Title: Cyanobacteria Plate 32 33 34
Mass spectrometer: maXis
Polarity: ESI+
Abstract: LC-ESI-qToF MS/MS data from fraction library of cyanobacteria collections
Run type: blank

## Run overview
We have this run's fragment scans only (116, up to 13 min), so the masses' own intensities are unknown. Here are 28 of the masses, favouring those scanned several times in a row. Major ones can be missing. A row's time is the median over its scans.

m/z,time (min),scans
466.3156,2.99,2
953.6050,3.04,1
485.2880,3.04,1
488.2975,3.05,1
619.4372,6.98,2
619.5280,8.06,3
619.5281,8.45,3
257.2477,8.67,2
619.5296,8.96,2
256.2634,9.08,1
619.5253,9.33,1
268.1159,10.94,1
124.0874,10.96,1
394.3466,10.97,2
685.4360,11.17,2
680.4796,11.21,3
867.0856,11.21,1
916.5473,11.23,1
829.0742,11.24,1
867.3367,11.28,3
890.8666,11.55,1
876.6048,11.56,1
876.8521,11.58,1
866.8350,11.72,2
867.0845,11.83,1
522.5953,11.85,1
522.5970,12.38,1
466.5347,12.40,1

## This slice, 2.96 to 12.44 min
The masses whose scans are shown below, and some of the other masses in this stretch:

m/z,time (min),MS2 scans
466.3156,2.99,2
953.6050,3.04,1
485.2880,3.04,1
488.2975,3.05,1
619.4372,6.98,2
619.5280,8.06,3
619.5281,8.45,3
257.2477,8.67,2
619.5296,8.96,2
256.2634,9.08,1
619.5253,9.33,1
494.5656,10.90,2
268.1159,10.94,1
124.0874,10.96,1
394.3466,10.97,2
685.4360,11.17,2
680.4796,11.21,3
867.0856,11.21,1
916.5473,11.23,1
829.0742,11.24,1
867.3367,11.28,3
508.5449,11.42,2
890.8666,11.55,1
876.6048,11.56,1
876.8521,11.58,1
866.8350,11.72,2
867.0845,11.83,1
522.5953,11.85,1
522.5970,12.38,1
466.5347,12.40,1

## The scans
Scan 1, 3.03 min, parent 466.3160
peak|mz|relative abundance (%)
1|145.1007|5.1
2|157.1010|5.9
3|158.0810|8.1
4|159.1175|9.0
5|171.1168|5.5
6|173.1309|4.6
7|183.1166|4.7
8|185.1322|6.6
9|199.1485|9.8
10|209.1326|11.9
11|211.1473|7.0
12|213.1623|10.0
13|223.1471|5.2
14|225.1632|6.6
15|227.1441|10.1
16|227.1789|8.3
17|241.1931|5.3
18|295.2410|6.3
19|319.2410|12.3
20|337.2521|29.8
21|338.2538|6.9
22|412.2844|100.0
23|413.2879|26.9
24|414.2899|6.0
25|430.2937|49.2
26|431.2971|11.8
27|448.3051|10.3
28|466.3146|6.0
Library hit: glycocholic acid; C26H43NO6; [M+H]+; CC(CCC(=O)NCC(=O)O)C1CCC2C3C(O)CC4CC(O)CCC4(C)C3CC(O)C12C. Belongs to Lipids and lipid-like molecules > Steroids and steroid derivatives.
Peaks:
- 157.1010 C12H13+
- 158.0810 C7H12NO3+ from *C(C)CCC(=O)NCC(=O)O
- 159.1175 C12H15+
- 171.1168 C13H15+
- 183.1166 C14H15+
- 185.1322 C14H17+
- 199.1485 C15H19+
- 209.1326 C16H17+
- 211.1473 C16H19+
- 213.1623 C16H21+
- 223.1471 C17H19+
- 225.1632 C17H21+
- 227.1441 C16H19O+
- 227.1789 C17H23+
- 319.2410 C24H31+
- 337.2521 C24H33O+
- 412.2844 C26H38NO3+
- 430.2937 C26H40NO4+
- 448.3051 C26H42NO5+
- 466.3146 precursor

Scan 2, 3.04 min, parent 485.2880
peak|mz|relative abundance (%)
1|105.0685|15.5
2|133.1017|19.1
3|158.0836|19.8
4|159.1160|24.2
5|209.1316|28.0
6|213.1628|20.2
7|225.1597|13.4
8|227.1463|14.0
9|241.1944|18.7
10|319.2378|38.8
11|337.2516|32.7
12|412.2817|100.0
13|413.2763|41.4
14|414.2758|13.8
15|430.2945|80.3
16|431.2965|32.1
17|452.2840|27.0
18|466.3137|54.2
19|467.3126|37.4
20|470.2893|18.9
Best ion formula, uncertain: C22H46O9P+. This spectrum alone may not be enough to confirm it.

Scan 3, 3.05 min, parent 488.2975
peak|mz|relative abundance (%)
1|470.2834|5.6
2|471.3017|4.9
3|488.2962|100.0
Appears at about the same time as scan 1, and the two masses fit one molecule, C26H43NO6, as [M+H]+ there and [M+Na]+ here. So this ion is probably C26H43NNaO6+.

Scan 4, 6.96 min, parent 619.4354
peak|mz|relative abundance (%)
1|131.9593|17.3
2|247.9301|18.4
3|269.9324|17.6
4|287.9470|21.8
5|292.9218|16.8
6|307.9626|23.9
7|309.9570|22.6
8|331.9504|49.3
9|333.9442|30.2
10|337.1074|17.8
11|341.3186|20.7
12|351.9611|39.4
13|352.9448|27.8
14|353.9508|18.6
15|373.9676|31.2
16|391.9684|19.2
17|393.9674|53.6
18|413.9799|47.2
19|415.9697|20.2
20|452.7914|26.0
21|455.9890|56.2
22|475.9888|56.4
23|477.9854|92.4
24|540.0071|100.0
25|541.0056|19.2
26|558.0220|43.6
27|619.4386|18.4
Best ion formula, uncertain: C31H64NaO10+. Another ion of the same compound would help confirm this. Some main peaks are unassigned, so the spectrum may be mixed.

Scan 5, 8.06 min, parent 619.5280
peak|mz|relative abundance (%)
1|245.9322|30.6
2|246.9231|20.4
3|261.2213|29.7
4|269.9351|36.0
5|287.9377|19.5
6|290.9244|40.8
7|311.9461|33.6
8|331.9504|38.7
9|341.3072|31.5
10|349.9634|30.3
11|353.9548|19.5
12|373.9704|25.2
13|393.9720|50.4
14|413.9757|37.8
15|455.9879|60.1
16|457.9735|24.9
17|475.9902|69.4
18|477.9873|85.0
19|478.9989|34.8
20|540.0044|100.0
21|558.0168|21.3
Ion formula C39H71O5+; adduct and structure open. A better scan would help confirm this. Some main peaks are unassigned, so the spectrum may be mixed.

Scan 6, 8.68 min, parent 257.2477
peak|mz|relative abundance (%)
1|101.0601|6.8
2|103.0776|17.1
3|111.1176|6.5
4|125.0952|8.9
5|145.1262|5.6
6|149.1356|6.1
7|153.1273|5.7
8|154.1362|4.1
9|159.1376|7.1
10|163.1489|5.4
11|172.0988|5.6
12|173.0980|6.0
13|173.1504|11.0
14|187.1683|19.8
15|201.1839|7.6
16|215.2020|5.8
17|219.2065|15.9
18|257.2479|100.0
Ion formula C16H33O2+; adduct and structure open.

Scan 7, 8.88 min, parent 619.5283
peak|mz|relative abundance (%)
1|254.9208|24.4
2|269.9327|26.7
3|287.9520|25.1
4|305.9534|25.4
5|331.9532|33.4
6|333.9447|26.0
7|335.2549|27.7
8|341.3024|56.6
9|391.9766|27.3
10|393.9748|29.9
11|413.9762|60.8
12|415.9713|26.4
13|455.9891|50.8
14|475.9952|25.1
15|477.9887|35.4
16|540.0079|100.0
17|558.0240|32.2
Ion formula C39H71O5+; adduct and structure open. Some main peaks are unassigned, so the spectrum may be mixed.

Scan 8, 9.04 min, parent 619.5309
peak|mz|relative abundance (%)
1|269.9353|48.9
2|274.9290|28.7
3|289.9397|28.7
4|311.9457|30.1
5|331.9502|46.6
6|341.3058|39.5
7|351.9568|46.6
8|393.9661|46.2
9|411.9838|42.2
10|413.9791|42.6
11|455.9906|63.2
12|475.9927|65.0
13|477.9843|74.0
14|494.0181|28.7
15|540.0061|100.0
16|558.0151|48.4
Best ion formula, uncertain: C39H71O5+. Some main peaks are unassigned, so the spectrum may be mixed.

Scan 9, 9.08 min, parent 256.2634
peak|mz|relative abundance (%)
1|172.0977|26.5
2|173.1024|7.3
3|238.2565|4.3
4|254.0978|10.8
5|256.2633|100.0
Best ion formula, uncertain: C16H34NO+.

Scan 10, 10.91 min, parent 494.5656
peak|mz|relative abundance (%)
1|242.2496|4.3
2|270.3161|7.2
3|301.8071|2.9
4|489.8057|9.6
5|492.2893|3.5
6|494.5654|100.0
Best ion formula, uncertain: C34H72N+.

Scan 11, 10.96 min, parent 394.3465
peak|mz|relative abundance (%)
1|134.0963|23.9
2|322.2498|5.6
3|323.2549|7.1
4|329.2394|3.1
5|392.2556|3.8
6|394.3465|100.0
Likely DODPA, CC(C)(C)CC(C)(C)c1ccc(Nc2ccc(C(C)(C)CC(C)(C)C)cc2)cc1 (C28H43N, [M+H]+). Class: Benzene and substituted derivatives.
Ranked candidates for C28H43N [M+H]+:
- DODPA, CC(C)(C)CC(C)(C)c1ccc(Nc2ccc(C(C)(C)CC(C)(C)C)cc2)cc1, p=81%
- CCC(C)CC(C)(C)c1ccc(Nc2ccc(C(C)(C)CC(C)(C)C)cc2)cc1, p=6%
- not listed, p=13%
Peaks:
- 134.0963 C9H12N+
- 394.3465 precursor

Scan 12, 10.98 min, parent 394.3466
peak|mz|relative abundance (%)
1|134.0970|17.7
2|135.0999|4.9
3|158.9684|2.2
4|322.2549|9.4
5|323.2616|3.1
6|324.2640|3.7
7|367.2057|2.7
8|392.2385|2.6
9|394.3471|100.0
[M+H]+ of C28H43N; best candidate, uncertain: DODPA, CC(C)(C)CC(C)(C)c1ccc(Nc2ccc(C(C)(C)CC(C)(C)C)cc2)cc1. Class: Benzene and substituted derivatives.
Ranked candidates for C28H43N [M+H]+:
- DODPA, CC(C)(C)CC(C)(C)c1ccc(Nc2ccc(C(C)(C)CC(C)(C)C)cc2)cc1, p=69%
- CCCCCC(C)(C)c1ccc(Nc2ccc(C(C)(C)CCCCC)cc2)cc1, p=12%
- CCC(C)(C)C(C)(C)c1ccc(Nc2ccc(C(C)(C)C(C)(C)CC)cc2)cc1, p=4%
- not listed, p=15%
Peaks:
- 134.0970 C9H12N+
- 322.2549 C23H32N+
- 323.2616 C23H33N+•
- 394.3471 precursor

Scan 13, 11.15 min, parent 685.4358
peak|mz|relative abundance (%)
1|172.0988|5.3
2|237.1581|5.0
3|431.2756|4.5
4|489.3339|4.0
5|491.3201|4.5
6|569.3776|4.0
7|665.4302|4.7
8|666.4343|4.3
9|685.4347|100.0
Best ion formula, uncertain: C42H63NaO4P+. Another ion of the same compound would help confirm this.

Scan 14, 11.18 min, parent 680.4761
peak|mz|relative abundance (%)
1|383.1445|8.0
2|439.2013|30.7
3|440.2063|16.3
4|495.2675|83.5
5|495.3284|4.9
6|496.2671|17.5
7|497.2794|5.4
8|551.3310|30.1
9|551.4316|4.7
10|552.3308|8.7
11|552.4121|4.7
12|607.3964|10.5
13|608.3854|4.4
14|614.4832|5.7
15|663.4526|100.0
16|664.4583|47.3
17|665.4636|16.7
Likely Tris(2,4-di-tert-butylphenyl)phosphate, CC(C)(C)c1ccc(OP(=O)(Oc2ccc(C(C)(C)C)cc2C(C)(C)C)Oc2ccc(C(C)(C)C)cc2C(C)(C)C)c(C(C)(C)C)c1 (C42H63O4P, [M+NH4]+). Class: Organic phosphoric acids and derivatives.
Ranked candidates for C42H63O4P [M+NH4]+:
- Tris(2,4-di-tert-butylphenyl)phosphate, CC(C)(C)c1ccc(OP(=O)(Oc2ccc(C(C)(C)C)cc2C(C)(C)C)Oc2ccc(C(C)(C)C)cc2C(C)(C)C)c(C(C)(C)C)c1, p=83%
- not listed, p=17%
Peaks:
- 439.2013 C26H32O4P+
- 495.2675 C30H40O4P+
- 497.2794 C30H42O4P+
- 551.3310 C34H48O4P+
- 608.3854 C37H55NO4P+
- 663.4526 C42H64O4P+

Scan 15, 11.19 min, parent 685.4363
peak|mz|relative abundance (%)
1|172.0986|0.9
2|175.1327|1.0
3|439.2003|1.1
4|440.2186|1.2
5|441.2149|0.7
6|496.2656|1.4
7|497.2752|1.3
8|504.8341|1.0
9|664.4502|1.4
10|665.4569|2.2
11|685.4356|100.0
Elutes with scan 14, and together they fit one molecule, C42H63O4P, as [M+NH4]+ there and [M+Na]+ here. So this ion is probably C42H63NaO4P+.

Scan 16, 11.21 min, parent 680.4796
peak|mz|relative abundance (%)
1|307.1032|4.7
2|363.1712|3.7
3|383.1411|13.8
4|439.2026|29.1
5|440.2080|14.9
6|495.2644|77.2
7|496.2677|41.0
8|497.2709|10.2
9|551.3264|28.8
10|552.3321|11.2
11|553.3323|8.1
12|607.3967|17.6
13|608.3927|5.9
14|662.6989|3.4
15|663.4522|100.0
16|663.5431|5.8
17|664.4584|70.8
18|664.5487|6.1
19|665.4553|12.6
Likely Tris(2,4-di-tert-butylphenyl)phosphate, CC(C)(C)c1ccc(OP(=O)(Oc2ccc(C(C)(C)C)cc2C(C)(C)C)Oc2ccc(C(C)(C)C)cc2C(C)(C)C)c(C(C)(C)C)c1 (C42H63O4P, [M+NH4]+). Class: Organic phosphoric acids and derivatives.
Ranked candidates for C42H63O4P [M+NH4]+:
- Tris(2,4-di-tert-butylphenyl)phosphate, CC(C)(C)c1ccc(OP(=O)(Oc2ccc(C(C)(C)C)cc2C(C)(C)C)Oc2ccc(C(C)(C)C)cc2C(C)(C)C)c(C(C)(C)C)c1, p=83%
- not listed, p=17%
Peaks:
- 383.1411 C22H24O4P+
- 439.2026 C26H32O4P+
- 440.2080 C26H33O4P+•
- 495.2644 C30H40O4P+
- 551.3264 C34H48O4P+
- 663.4522 C42H64O4P+
- 664.4584 C42H65O4P+•
- 665.4553 C41H64NO4P+•

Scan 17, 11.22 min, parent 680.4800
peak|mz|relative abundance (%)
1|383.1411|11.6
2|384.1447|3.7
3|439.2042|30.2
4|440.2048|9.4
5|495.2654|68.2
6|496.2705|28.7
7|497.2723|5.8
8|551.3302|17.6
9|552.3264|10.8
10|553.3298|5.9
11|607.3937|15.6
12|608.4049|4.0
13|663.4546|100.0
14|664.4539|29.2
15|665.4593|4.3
Likely Tris(2,4-di-tert-butylphenyl)phosphate, CC(C)(C)c1ccc(OP(=O)(Oc2ccc(C(C)(C)C)cc2C(C)(C)C)Oc2ccc(C(C)(C)C)cc2C(C)(C)C)c(C(C)(C)C)c1 (C42H63O4P, [M+NH4]+). Class: Organic phosphoric acids and derivatives.
Ranked candidates for C42H63O4P [M+NH4]+:
- Tris(2,4-di-tert-butylphenyl)phosphate, CC(C)(C)c1ccc(OP(=O)(Oc2ccc(C(C)(C)C)cc2C(C)(C)C)Oc2ccc(C(C)(C)C)cc2C(C)(C)C)c(C(C)(C)C)c1, p=84%
- not listed, p=16%
Peaks:
- 383.1411 C22H24O4P+
- 439.2042 C26H32O4P+
- 495.2654 C30H40O4P+
- 551.3302 C34H48O4P+
- 552.3264 C33H47NO4P+
- 607.3937 C38H56O4P+
- 663.4546 C42H64O4P+

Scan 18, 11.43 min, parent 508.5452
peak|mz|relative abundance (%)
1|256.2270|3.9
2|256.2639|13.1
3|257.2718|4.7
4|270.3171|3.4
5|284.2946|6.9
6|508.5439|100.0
Likely N-octadecylhexadecanamide, CCCCCCCCCCCCCCCCCCNC(=O)CCCCCCCCCCCCCCC or a close isomer (C34H69NO, [M+H]+). Class: Fatty Acyls.
Peaks:
- 256.2639 C16H34NO+
- 270.3171 C18H40N+
- 284.2946 C18H38NO+
- 508.5439 precursor

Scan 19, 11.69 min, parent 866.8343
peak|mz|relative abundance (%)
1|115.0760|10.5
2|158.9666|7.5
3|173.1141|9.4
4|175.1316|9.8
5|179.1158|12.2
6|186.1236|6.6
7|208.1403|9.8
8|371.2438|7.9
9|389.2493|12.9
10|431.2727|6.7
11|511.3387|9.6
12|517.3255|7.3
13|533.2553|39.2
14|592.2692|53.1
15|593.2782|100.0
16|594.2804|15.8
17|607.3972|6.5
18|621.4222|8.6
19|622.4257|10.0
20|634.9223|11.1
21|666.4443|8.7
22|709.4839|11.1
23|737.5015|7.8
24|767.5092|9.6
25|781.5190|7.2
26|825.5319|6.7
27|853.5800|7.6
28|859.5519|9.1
Fragments with one fitting formula: 115.0760 C6H11O2+. No confident formula. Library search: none.

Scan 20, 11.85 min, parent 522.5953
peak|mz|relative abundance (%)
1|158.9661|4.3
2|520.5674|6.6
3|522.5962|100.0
Ion formula C36H76N+; adduct and structure open. A better scan would help confirm this.

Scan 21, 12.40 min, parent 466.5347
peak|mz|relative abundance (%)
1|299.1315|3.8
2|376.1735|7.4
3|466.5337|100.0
Best ion formula, uncertain: C32H68N+. A better scan would help confirm this.

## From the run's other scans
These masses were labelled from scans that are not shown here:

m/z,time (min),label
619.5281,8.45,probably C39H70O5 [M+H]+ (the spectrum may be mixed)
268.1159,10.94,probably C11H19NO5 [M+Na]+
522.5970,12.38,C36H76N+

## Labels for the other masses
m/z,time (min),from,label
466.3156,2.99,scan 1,"putatively glycocholic acid, C26H43NO6 [M+H]+"
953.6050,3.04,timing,probably [2M+Na]+ of the molecule that gives 466.3156 (putatively glycocholic acid)
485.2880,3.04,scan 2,tentatively C22H46O9P+
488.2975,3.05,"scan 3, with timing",probably [M+Na]+ of the molecule that gives 466.3156 (putatively glycocholic acid)
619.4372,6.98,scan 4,tentatively C31H64NaO10+ (the spectrum may be mixed)
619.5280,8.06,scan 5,probably C39H71O5+ (the spectrum may be mixed)
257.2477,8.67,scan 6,probably C16H33O2+
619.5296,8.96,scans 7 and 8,probably C39H71O5+ (the spectrum may be mixed)
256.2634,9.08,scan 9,tentatively C16H34NO+
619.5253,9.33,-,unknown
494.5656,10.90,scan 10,tentatively C34H72N+
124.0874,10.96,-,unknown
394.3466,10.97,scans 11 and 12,"likely DODPA, C28H43N [M+H]+, usually a lab contaminant"
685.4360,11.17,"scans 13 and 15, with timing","probably [M+Na]+ of the molecule that gives 680.4796 (likely Tris(2,4-di-tert-butylphenyl)phosphate), usually a lab contaminant"
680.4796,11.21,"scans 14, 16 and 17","likely Tris(2,4-di-tert-butylphenyl)phosphate, C42H63O4P [M+NH4]+, usually a lab contaminant"
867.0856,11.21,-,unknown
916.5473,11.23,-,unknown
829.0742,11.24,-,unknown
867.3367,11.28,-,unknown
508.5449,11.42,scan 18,"likely N-octadecylhexadecanamide or an isomer, C34H69NO [M+H]+"
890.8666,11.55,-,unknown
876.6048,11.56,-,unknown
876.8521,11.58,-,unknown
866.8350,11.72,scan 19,unknown
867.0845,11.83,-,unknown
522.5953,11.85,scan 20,probably C36H76N+
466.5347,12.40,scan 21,tentatively C32H68N+

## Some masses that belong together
- At 2.99 min, 3 masses probably come from one molecule, putatively glycocholic acid (C26H43NO6): 466.3156 [M+H]+, 488.2975 [M+Na]+ and 953.6050 [2M+Na]+.
- At 11.21 min, 2 masses probably come from one molecule, likely Tris(2,4-di-tert-butylphenyl)phosphate (C42H63O4P), usually a lab contaminant: 680.4796 [M+NH4]+ and 685.4360 [M+Na]+.